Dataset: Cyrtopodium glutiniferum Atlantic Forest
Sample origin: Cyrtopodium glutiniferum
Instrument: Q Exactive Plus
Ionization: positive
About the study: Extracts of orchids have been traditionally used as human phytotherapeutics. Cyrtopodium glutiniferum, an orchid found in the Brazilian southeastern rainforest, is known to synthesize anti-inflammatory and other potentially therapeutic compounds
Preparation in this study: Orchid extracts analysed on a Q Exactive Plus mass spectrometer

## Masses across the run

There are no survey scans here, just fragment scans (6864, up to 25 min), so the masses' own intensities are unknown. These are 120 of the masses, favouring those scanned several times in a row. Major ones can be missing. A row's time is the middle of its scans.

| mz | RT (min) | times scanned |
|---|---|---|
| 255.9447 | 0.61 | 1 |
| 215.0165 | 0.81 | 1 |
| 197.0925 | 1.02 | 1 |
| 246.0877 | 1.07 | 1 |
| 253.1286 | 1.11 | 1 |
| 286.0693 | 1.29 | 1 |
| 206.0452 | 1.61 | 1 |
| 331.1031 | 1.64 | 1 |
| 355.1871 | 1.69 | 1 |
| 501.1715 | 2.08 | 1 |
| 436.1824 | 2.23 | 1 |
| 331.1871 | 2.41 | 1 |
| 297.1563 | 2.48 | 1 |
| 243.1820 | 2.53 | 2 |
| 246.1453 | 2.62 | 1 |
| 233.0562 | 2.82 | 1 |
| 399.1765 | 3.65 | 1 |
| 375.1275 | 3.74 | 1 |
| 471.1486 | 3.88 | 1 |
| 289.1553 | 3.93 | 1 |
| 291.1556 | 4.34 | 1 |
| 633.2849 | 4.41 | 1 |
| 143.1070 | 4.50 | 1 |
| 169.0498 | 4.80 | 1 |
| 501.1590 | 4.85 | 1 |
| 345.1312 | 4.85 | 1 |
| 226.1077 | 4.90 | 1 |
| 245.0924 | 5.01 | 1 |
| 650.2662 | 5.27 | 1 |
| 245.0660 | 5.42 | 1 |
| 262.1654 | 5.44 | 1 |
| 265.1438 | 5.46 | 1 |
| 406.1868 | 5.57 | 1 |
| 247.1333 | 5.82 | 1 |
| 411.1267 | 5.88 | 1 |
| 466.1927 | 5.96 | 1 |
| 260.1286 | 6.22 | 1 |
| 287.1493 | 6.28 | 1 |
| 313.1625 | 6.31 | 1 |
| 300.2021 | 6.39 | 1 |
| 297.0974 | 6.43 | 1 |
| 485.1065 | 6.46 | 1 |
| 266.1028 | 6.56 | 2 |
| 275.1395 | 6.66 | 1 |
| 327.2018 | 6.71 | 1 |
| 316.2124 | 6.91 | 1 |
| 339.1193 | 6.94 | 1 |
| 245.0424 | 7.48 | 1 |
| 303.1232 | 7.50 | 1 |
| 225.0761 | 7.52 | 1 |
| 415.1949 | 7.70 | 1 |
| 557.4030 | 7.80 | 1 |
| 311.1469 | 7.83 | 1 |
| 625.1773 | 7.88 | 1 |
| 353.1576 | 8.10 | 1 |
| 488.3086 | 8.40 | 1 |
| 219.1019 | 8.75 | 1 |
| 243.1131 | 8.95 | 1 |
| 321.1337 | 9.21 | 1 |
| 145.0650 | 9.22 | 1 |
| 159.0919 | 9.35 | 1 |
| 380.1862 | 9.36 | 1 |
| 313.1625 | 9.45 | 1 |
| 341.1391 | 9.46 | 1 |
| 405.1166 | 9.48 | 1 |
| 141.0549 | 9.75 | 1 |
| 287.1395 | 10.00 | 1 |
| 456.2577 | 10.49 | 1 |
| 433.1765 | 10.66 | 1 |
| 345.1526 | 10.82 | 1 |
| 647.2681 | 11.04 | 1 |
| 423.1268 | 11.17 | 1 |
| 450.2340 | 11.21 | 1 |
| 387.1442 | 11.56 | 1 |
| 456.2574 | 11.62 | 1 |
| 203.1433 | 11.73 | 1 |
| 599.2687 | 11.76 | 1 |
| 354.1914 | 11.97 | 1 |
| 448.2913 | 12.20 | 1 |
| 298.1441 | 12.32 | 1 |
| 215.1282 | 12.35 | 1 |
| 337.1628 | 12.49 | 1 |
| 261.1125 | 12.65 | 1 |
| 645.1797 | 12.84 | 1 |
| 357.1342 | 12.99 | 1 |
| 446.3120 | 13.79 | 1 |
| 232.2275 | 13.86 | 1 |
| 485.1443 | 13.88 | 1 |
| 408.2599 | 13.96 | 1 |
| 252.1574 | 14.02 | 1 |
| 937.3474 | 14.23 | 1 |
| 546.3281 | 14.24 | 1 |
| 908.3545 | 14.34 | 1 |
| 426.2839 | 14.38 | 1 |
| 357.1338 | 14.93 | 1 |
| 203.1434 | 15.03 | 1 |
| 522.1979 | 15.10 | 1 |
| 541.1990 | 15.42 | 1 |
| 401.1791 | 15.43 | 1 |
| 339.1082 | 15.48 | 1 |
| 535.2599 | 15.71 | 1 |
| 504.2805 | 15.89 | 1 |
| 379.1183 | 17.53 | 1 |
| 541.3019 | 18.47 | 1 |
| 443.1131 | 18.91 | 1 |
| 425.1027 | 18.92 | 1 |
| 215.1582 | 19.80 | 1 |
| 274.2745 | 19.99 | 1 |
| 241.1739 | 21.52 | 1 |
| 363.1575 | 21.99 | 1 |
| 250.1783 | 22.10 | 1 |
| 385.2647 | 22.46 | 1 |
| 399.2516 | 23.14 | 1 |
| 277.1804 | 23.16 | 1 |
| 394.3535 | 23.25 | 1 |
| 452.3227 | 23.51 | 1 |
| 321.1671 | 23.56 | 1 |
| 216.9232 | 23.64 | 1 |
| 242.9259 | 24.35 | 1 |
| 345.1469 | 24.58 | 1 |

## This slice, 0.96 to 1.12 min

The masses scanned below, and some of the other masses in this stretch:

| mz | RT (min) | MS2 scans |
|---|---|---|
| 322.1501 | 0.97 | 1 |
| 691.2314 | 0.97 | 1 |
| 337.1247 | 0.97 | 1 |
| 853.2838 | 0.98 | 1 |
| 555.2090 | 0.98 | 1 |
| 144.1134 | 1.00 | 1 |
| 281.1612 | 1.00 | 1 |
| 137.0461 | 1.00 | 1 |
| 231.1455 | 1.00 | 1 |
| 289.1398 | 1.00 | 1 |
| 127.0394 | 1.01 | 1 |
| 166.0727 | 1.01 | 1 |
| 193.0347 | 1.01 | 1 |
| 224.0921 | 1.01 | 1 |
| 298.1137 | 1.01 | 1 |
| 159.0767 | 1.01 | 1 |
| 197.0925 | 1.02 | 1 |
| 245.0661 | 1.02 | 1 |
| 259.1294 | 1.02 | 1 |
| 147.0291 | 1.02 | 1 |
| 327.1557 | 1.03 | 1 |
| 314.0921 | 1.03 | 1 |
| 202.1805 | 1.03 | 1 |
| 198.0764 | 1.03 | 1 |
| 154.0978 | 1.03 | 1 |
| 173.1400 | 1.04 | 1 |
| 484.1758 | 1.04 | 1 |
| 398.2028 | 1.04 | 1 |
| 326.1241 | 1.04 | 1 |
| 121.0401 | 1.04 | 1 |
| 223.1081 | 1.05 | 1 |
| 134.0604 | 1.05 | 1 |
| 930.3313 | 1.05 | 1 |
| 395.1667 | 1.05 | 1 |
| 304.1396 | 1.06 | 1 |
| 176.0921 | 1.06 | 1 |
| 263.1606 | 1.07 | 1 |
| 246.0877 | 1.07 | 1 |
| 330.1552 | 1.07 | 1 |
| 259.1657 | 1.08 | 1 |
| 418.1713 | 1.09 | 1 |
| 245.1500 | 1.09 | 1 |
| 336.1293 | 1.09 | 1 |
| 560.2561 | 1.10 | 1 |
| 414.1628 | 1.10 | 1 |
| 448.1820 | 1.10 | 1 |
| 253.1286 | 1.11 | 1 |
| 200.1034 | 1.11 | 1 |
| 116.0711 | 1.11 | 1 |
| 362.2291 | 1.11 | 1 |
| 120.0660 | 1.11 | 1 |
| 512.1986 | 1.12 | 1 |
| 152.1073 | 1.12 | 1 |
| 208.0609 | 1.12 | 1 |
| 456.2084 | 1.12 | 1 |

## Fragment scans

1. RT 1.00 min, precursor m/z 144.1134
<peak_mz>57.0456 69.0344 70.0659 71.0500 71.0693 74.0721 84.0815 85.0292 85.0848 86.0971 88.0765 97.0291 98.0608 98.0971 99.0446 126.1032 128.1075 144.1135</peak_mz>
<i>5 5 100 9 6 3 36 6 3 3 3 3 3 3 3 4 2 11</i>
C6H14N3O+; most likely C6H13N3O as [M+H]+. No structure assigned. (p = 0.76).
Assigned peaks: 57.0456 C2H5N2+ (loss of C4H9NO); 69.0344 C4H5O+ (loss of C2H9N3); 70.0659 C4H8N+ (loss of C2H6N2O); 71.0500 C4H7O+ (loss of C2H7N3); 84.0815 C5H10N+ (loss of CH4N2O); 126.1032 C6H12N3+ (loss of H2O); 144.1135 C6H14N3O+ precursor

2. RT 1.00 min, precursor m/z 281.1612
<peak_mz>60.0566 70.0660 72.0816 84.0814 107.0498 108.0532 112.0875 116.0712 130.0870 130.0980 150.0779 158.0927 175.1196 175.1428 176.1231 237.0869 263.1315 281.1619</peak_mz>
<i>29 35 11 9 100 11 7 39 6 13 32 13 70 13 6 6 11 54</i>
C13H21N4O3+; most likely C13H20N4O3 as [M+H]+. No structure assigned. (p = 0.85).
Assigned peaks: 70.0660 C4H8N+; 72.0816 C4H10N+; 84.0814 C5H10N+; 107.0498 C7H7O+; 112.0875 C5H10N3+; 116.0712 C5H10NO2+; 130.0870 C6H12NO2+; 130.0980 C5H12N3O+; 158.0927 C6H12N3O2+; 175.1196 C6H15N4O2+; 281.1619 C13H21N4O3+ precursor
Possible structures for C13H20N4O3 [M+H]+ (probability): 10% NC(N)=NCCCC(NCc1ccccc1O)C(=O)O; 90% not listed

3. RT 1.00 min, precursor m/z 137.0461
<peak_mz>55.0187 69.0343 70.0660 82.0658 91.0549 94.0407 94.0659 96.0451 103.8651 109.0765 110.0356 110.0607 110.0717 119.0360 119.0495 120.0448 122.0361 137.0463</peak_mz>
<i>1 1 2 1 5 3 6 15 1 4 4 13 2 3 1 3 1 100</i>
C5H5N4O+; most likely C5H4N4O as [M+H]+. No structure assigned.

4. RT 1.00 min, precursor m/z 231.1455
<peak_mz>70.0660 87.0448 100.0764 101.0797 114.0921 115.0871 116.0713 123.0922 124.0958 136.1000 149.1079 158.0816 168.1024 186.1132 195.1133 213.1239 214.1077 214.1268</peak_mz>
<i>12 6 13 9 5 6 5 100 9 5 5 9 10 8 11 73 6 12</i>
Tentative composition C9H19N4O3+. The call may need more than this one scan. (p = 0.68).
Assigned peaks: 70.0660 C4H8N+; 87.0448 C4H7O2+; 100.0764 C5H10NO+; 114.0921 C6H12NO+; 115.0871 C5H11N2O+; 116.0713 C5H10NO2+; 123.0922 C7H11N2+; 158.0816 C7H12NO3+ (loss of C2H7N3)

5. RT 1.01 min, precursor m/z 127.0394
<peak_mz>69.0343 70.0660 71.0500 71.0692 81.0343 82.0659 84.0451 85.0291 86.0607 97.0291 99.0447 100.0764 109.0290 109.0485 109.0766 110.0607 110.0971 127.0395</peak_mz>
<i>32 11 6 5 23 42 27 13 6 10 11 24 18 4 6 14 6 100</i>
Mass differences fit H2O to 109.0290, CO to 99.0447, C2H2O to 85.0291, CH2O2 to 81.0343. Small ions: 109.0290 C6H5O2+, 99.0447 C5H7O2+, 97.0291 C5H5O2+, 85.0291 C4H5O2+, 81.0343 C5H5O+, 69.0343 C4H5O+.

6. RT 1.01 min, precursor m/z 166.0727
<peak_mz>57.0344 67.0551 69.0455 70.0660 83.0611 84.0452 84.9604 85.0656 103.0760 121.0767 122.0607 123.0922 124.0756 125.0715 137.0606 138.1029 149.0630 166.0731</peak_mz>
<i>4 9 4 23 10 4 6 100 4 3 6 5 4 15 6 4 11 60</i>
Tentative composition C6H8N5O+. The call may need more than this one scan. Some main peaks are unassigned, so the spectrum may be mixed.

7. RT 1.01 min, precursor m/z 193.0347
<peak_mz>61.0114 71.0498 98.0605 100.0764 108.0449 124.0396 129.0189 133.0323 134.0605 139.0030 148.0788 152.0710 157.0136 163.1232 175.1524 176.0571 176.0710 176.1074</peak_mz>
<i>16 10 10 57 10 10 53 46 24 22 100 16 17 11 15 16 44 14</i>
Composition C6H9O7+; not identified further. Some main peaks are unassigned, so the spectrum may be mixed.

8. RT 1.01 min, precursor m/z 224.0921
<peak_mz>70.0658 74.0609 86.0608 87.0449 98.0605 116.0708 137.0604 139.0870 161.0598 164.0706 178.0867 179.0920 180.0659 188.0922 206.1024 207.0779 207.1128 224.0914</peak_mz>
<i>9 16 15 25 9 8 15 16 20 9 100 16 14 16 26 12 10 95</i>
Ranked ion formulas (unconfirmed): C11H14NO4+ 0.94. If right, neutral C11H13NO4, [M+H]+. If C11H14NO4+: assigned ions: 180.0659 C9H10NO3+, 178.0867 C10H12NO2+, 164.0706 C9H10NO2+, 161.0598 C10H9O2+, 137.0604 C8H9O2+, 116.0708 C5H10NO2+, 98.0605 C5H8NO+, 87.0449 C4H7O2+, 86.0608 C4H8NO+, 74.0609 C3H8NO+, 70.0658 C4H8N+. Mass differences fit CH2O2 to 178.0867.

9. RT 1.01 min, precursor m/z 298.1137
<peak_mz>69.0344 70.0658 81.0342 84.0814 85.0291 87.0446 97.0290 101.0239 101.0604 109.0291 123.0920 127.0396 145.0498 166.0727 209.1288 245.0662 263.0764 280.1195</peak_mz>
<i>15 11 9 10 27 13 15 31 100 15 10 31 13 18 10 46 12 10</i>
C10H20NO9+; most likely C10H16O9 as [M+NH4]+. No structure assigned. (p = 0.97).
Assigned peaks: 69.0344 C4H5O+; 81.0342 C5H5O+; 85.0291 C4H5O2+; 87.0446 C4H7O2+; 97.0290 C5H5O2+; 101.0239 C4H5O3+; 101.0604 C5H9O2+; 109.0291 C6H5O2+; 127.0396 C6H7O3+; 145.0498 C6H9O4+; 166.0727 C5H12NO5+; 245.0662 C10H13O7+ (loss of 2 H2O + NH3)
Possible structures for C10H16O9 [M+NH4]+ (probability): 28% O=C(O)CCC(=O)OCC1OC(O)C(O)C(O)C1O; 5% O=C(O)CCC(=O)OC1C(O)C(O)OC(CO)C1O; 4% O=C(O)CCC(=O)OCC(=O)C(O)C(O)C(O)CO; 4% O=C(O)CCC(=O)OC1C(O)OC(CO)C(O)C1O; 3% O=CC(O)C(OC(=O)CCC(=O)O)C(O)C(O)CO; 56% not listed

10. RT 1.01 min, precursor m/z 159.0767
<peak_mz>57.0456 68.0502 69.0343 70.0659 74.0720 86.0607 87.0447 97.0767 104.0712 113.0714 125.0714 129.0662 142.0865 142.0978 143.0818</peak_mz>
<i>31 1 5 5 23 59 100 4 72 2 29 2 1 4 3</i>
Composition C6H11N2O3+; not identified further. (p = 0.98). Class: Carboxylic acids and derivatives.
Assigned peaks: 57.0456 C2H5N2+; 69.0343 C4H5O+ (loss of C2H6N2O2); 70.0659 C4H8N+ (loss of C2H3NO3); 86.0607 C4H8NO+ (loss of C2H3NO2); 87.0447 C4H7O2+ (loss of C2H4N2O); 104.0712 C4H10NO2+ (loss of C2HNO)

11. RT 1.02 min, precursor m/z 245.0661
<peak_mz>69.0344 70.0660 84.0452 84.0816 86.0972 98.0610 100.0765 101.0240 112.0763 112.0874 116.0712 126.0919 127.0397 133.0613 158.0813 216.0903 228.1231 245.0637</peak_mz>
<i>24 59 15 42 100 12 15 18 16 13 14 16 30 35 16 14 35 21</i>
Elutes with scan 9, and together they fit one molecule, C10H16O9, as [M+NH4]+ there and [M+H-2H2O]+ here. From this scan alone: Mass differences fit C6H8O6 to 69.0344. Small ions: 127.0397 C6H7O3+, 101.0240 C4H5O3+, 98.0610 C5H8NO+, 84.0452 C4H6NO+.

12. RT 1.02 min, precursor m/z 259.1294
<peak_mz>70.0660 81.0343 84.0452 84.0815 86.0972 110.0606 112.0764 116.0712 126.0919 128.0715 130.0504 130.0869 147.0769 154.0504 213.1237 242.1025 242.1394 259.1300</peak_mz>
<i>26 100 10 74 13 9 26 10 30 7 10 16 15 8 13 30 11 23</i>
Composition C11H19N2O5+; not identified further. (p = 1.00).
Assigned peaks: 70.0660 C4H8N+; 81.0343 C5H5O+; 84.0452 C4H6NO+; 84.0815 C5H10N+; 86.0972 C5H12N+; 110.0606 C6H8NO+; 112.0764 C6H10NO+; 116.0712 C5H10NO2+; 126.0919 C7H12NO+; 128.0715 C6H10NO2+; 130.0504 C5H8NO3+; 130.0869 C6H12NO2+; 147.0769 C5H11N2O3+; 154.0504 C7H8NO3+; 213.1237 C10H17N2O3+ (loss of CH2O2); 259.1300 C11H19N2O5+ precursor
Possible structures for C11H15NO5 [M+NH4]+ (probability): 20% O=C(O)CCCC(NCc1ccco1)C(=O)O; 3% CC(=O)OC(C)C(NCc1ccco1)C(=O)O; 77% not listed

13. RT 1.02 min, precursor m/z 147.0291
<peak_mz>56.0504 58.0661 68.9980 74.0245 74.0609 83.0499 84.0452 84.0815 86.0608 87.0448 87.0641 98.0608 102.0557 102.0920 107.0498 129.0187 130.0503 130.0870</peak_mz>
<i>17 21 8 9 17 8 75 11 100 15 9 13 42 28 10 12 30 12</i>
Mass differences fit H2O to 129.0187. Small ions: 129.0187 C5H5O4+, 87.0448 C4H7O2+, 84.0452 C4H6NO+, 74.0245 C2H4NO2+. Commonly read as 84.0452 (glutamate or glutamine fragment), though other structures fit.

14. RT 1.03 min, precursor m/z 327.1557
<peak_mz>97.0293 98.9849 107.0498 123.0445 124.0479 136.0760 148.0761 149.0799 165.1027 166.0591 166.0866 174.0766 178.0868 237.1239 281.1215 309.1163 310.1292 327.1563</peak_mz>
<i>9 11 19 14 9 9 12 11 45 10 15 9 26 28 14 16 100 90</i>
Composition C15H23N2O6+; not identified further. (p = 0.96).
Assigned peaks: 97.0293 C5H5O2+; 107.0498 C7H7O+; 123.0445 C7H7O2+; 136.0760 C8H10NO+; 148.0761 C9H10NO+; 165.1027 C9H13N2O+; 166.0866 C9H12NO2+; 174.0766 C7H12NO4+; 178.0868 C10H12NO2+; 237.1239 C12H17N2O3+ (loss of C3H6O3); 310.1292 C15H20NO6+ (loss of NH3); 327.1563 C15H23N2O6+ precursor

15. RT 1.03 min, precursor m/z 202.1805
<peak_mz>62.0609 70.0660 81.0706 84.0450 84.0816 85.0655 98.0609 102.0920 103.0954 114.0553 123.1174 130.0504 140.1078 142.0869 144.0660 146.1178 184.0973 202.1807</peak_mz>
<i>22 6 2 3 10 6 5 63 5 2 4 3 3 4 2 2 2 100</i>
[M+H]+ of C11H23NO2, probably 4-Hydroxy-1-(2-hydroxyethyl)-2,2,6,6-tetramethylpiperidine, CC1(C)CC(O)CC(C)(C)N1CCO. (p = 0.75). Class: Piperidines.
Assigned peaks: 62.0609 C2H8NO+; 70.0660 C4H8N+; 84.0450 C4H6NO+; 84.0816 C5H10N+ tetrahydropyridinium (piperidine type); 85.0655 C5H9O+; 98.0609 C5H8NO+; 102.0920 C5H12NO+; 123.1174 C9H15+; 140.1078 C8H14NO+; 202.1807 C11H24NO2+ precursor
Possible structures for C11H23NO2 [M+H]+ (probability): 75% 4-Hydroxy-1-(2-hydroxyethyl)-2,2,6,6-tetramethylpiperidine, CC1(C)CC(O)CC(C)(C)N1CCO; 4% 1-(2-hydroxyethyl)-2,2,5,6-tetramethylpiperidin-4-ol, CC1C(O)CC(C)(C)N(CCO)C1C; 4% 1-(2-hydroxyethyl)-2,2,5,5-tetramethylpiperidin-4-ol, CC1(C)CN(CCO)C(C)(C)CC1O; 17% not listed

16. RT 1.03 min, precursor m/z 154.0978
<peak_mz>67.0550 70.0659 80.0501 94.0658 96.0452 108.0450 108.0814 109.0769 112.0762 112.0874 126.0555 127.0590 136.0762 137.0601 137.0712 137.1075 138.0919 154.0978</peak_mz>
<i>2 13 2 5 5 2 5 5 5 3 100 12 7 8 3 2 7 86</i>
Composition C7H12N3O+; not identified further.

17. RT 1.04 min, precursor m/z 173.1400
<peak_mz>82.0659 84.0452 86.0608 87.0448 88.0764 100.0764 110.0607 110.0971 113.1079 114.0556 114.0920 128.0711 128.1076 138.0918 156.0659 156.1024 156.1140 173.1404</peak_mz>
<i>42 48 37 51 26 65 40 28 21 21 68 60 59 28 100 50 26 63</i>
Tentative composition C7H17N4O+.

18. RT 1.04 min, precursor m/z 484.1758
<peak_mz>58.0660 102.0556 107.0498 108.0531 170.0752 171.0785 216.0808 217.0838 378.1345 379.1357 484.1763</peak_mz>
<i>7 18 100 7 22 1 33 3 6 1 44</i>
Small ions: 107.0498 C7H7O+, 102.0556 C4H8NO2+.

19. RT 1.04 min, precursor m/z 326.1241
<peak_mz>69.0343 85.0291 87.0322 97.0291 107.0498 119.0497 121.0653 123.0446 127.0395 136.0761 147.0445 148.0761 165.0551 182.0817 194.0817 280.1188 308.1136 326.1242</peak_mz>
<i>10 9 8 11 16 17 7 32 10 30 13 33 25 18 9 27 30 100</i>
[M+H-H2O]+ of C15H21NO8; probably N-Fructosyl tyrosine, O=C(O)C(Cc1ccc(O)cc1)NCC1(O)OC(CO)C(O)C1O or a near isomer. (p = 0.72). Class: Carboxylic acids and derivatives.
Assigned peaks: 69.0343 C4H5O+; 85.0291 C4H5O2+; 97.0291 C5H5O2+; 107.0498 C7H7O+; 119.0497 C8H7O+; 121.0653 C8H9O+; 123.0446 C7H7O2+; 127.0395 C6H7O3+; 136.0761 C8H10NO+; 147.0445 C9H7O2+; 148.0761 C9H10NO+; 165.0551 C9H9O3+; 182.0817 C9H12NO3+; 194.0817 C10H12NO3+; 280.1188 C14H18NO5+ (loss of CH2O2); 308.1136 C15H18NO6+ (loss of H2O); 326.1242 C15H20NO7+ precursor
Possible structures for C15H21NO8 [M+H-H2O]+ (probability): 25% N-Fructosyl tyrosine, O=C(O)C(Cc1ccc(O)cc1)NCC1(O)OC(CO)C(O)C1O; 12% N-(1-deoxy-fructopyranos-1-yl)-tyrosine betaine, O=C(O)C(Cc1ccc(O)cc1)NCC1(O)OCC(O)C(O)C1O; 8% O=C(O)C(Cc1ccc(O)cc1)NCC(=O)C(O)C(O)C(O)CO; 7% O=C(O)C(Cc1ccc(O)cc1)NC1(CO)OC(CO)C(O)C1O; 48% not listed

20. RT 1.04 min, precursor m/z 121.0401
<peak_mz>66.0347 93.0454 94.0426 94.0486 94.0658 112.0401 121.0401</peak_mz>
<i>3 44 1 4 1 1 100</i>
C6H5N2O+; most likely C6H4N2O as [M+H]+. No structure assigned. (p = 0.78).
Assigned peaks: 66.0347 C4H4N+ (loss of C2HNO); 93.0454 C5H5N2+ (loss of CO); 121.0401 C6H5N2O+ precursor

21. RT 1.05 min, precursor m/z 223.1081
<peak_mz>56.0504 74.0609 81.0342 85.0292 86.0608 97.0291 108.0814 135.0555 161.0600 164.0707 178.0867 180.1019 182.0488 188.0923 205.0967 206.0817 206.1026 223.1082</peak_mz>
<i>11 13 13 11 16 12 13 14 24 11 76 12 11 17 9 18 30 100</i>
C11H15N2O3+; most likely C11H14N2O3 as [M+H]+. No structure assigned. (p = 0.83).
Assigned peaks: 56.0504 C3H6N+; 74.0609 C3H8NO+; 81.0342 C5H5O+; 85.0292 C4H5O2+; 86.0608 C4H8NO+; 97.0291 C5H5O2+; 108.0814 C7H10N+; 135.0555 C7H7N2O+ (loss of C4H8O2); 161.0600 C10H9O2+ (loss of CH6N2O); 164.0707 C9H10NO2+ (loss of C2H5NO); 178.0867 C10H12NO2+ (loss of CH3NO); 180.1019 C10H14NO2+ (loss of HNCO); 206.0817 C11H12NO3+ (loss of NH3); 223.1082 C11H15N2O3+ precursor

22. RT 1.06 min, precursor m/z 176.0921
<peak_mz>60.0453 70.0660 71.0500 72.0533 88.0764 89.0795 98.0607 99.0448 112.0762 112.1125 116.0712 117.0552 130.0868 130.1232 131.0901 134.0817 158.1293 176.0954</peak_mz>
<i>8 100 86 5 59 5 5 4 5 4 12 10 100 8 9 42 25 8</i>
C7H14NO4+; most likely C7H13NO4 as [M+H]+. No structure assigned. (p = 0.97).
Assigned peaks: 60.0453 C2H6NO+; 70.0660 C4H8N+; 71.0500 C4H7O+; 88.0764 C4H10NO+ (loss of C3H4O3); 98.0607 C5H8NO+ (loss of C2H6O3); 99.0448 C5H7O2+ (loss of C2H7NO2); 112.0762 C6H10NO+ (loss of CH2O2 + H2O); 116.0712 C5H10NO2+ (loss of C2H4O2); 117.0552 C5H9O3+ (loss of C2H5NO); 130.0868 C6H12NO2+ (loss of CH2O2); 134.0817 C5H12NO3+ (loss of C2H2O)
Possible structures for C7H13NO4 [M+H]+ (probability): 11% 5-acetamido-2-hydroxypentanoic acid, CC(=O)NCCCC(O)C(=O)O; 7% 2-acetamido-5-hydroxypentanoic acid, CC(=O)NC(CCCO)C(=O)O (in silico); 82% not listed

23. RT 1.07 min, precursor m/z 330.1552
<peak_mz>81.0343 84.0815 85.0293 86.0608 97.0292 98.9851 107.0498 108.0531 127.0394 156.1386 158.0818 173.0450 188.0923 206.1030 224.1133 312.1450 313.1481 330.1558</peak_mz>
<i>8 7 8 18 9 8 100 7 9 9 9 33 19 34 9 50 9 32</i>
Composition C15H24NO7+; not identified further. (p = 0.99).
Assigned peaks: 81.0343 C5H5O+; 84.0815 C5H10N+; 85.0293 C4H5O2+; 86.0608 C4H8NO+; 97.0292 C5H5O2+; 107.0498 C7H7O+; 127.0394 C6H7O3+; 156.1386 C9H18NO+; 158.0818 C7H12NO3+; 173.0450 C7H9O5+; 188.0923 C8H14NO4+; 206.1030 C8H16NO5+; 224.1133 C8H18NO6+; 312.1450 C15H22NO6+ (loss of H2O); 330.1558 C15H24NO7+ precursor

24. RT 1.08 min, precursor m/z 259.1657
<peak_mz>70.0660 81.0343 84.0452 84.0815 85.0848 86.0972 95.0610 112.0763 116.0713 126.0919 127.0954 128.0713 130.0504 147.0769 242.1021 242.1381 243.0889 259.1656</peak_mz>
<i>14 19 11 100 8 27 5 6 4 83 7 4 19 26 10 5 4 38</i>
C12H23N2O4+; most likely C12H22N2O4 as [M+H]+. No structure assigned. (p = 0.78).
Assigned peaks: 70.0660 C4H8N+; 81.0343 C5H5O+; 84.0452 C4H6NO+; 84.0815 C5H10N+; 86.0972 C5H12N+; 95.0610 C5H7N2+; 112.0763 C6H10NO+; 126.0919 C7H12NO+; 128.0713 C6H10NO2+; 130.0504 C5H8NO3+; 147.0769 C5H11N2O3+; 259.1656 C12H23N2O4+ precursor

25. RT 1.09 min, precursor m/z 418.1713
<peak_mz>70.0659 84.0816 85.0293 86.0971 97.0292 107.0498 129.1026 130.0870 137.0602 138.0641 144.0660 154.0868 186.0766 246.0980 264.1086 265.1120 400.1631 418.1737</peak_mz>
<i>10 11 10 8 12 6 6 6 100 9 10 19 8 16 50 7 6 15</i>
Composition C18H28NO10+; not identified further. (p = 0.94).
Assigned peaks: 70.0659 C4H8N+; 84.0816 C5H10N+; 85.0293 C4H5O2+; 86.0971 C5H12N+; 97.0292 C5H5O2+; 107.0498 C7H7O+; 130.0870 C6H12NO2+; 137.0602 C8H9O2+; 144.0660 C6H10NO3+; 154.0868 C8H12NO2+; 186.0766 C8H12NO4+; 246.0980 C10H16NO6+; 264.1086 C10H18NO7+; 400.1631 C18H26NO9+ (loss of H2O); 418.1737 C18H28NO10+ precursor

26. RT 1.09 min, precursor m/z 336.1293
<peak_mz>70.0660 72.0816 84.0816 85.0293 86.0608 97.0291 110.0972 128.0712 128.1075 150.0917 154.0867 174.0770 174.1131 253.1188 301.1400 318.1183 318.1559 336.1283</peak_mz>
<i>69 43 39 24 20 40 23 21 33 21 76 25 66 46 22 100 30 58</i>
Mass differences fit C6H10O5 to 174.0770. Small ions: 174.1131 C8H16NO3+, 174.0770 C7H12NO4+, 154.0867 C8H12NO2+, 128.1075 C7H14NO+, 128.0712 C6H10NO2+, 110.0972 C7H12N+, 97.0291 C5H5O2+, 86.0608 C4H8NO+, 85.0293 C4H5O2+, 84.0816 C5H10N+, 72.0816 C4H10N+. Commonly read as 84.0816 (lysine or pipecolate immonium), though other structures fit.

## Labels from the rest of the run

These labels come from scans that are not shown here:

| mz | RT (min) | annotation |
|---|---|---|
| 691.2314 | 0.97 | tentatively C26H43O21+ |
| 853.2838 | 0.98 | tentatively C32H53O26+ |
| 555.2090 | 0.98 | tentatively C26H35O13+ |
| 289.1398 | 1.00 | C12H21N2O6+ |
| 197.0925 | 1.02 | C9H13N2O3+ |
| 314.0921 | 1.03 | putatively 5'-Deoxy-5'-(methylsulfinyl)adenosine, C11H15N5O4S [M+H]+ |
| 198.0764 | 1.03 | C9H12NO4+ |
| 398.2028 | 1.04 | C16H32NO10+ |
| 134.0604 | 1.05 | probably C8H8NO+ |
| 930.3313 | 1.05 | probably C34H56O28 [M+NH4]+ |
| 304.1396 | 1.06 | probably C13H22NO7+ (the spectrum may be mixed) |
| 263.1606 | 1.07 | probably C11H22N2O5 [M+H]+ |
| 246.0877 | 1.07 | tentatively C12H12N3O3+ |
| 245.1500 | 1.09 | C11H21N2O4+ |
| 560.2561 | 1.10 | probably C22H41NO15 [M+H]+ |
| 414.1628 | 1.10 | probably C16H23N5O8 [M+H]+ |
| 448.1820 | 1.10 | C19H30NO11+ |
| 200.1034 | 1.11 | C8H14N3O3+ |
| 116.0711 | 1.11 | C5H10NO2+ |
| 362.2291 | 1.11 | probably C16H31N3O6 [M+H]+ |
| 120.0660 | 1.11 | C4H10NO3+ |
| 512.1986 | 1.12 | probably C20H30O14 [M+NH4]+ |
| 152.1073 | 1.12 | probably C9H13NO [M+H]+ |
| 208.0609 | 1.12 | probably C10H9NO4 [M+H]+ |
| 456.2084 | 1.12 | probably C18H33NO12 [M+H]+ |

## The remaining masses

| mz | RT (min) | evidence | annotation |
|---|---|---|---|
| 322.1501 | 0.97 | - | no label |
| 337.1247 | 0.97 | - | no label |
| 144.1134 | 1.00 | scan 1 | probably C6H13N3O [M+H]+ |
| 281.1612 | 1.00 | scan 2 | probably C13H20N4O3 [M+H]+ |
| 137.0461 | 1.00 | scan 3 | probably C5H4N4O [M+H]+ |
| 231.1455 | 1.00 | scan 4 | tentatively C9H19N4O3+ |
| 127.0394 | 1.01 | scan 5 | no label |
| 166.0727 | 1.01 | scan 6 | tentatively C6H8N5O+ (the spectrum may be mixed) |
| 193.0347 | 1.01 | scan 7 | probably C6H9O7+ (the spectrum may be mixed) |
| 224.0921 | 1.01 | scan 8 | no label |
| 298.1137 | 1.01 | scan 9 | probably C10H16O9 [M+NH4]+ |
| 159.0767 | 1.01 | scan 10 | C6H11N2O3+ |
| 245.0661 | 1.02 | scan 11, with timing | probably [M+H-2H2O]+ of the molecule that gives 298.1137 (C10H16O9) |
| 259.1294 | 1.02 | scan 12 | C11H19N2O5+ |
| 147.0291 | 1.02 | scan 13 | no label |
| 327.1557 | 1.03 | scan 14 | C15H23N2O6+ |
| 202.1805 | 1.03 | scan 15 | likely 4-Hydroxy-1-(2-hydroxyethyl)-2,2,6,6-tetramethylpiperidine, C11H23NO2 [M+H]+, usually a lab contaminant |
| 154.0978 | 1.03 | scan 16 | probably C7H12N3O+ |
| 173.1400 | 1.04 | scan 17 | tentatively C7H17N4O+ |
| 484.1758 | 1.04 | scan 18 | no label |
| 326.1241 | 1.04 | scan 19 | likely N-Fructosyl tyrosine or an isomer, C15H21NO8 [M+H-H2O]+ |
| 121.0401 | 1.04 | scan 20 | probably C6H4N2O [M+H]+ |
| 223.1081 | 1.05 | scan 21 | probably C11H14N2O3 [M+H]+ |
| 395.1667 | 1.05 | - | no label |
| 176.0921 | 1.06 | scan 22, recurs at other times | probably C7H13NO4 [M+H]+ (perhaps background, or a peak's tail) |
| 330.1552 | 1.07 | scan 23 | C15H24NO7+ |
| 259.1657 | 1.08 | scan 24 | probably C12H22N2O4 [M+H]+ |
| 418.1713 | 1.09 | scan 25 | C18H28NO10+ |
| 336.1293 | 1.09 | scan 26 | no label |
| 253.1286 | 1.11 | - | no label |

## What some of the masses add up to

- At 1.01 min, 2 masses probably come from one molecule, C10H16O9: 298.1137 [M+NH4]+ and 245.0661 [M+H-2H2O]+.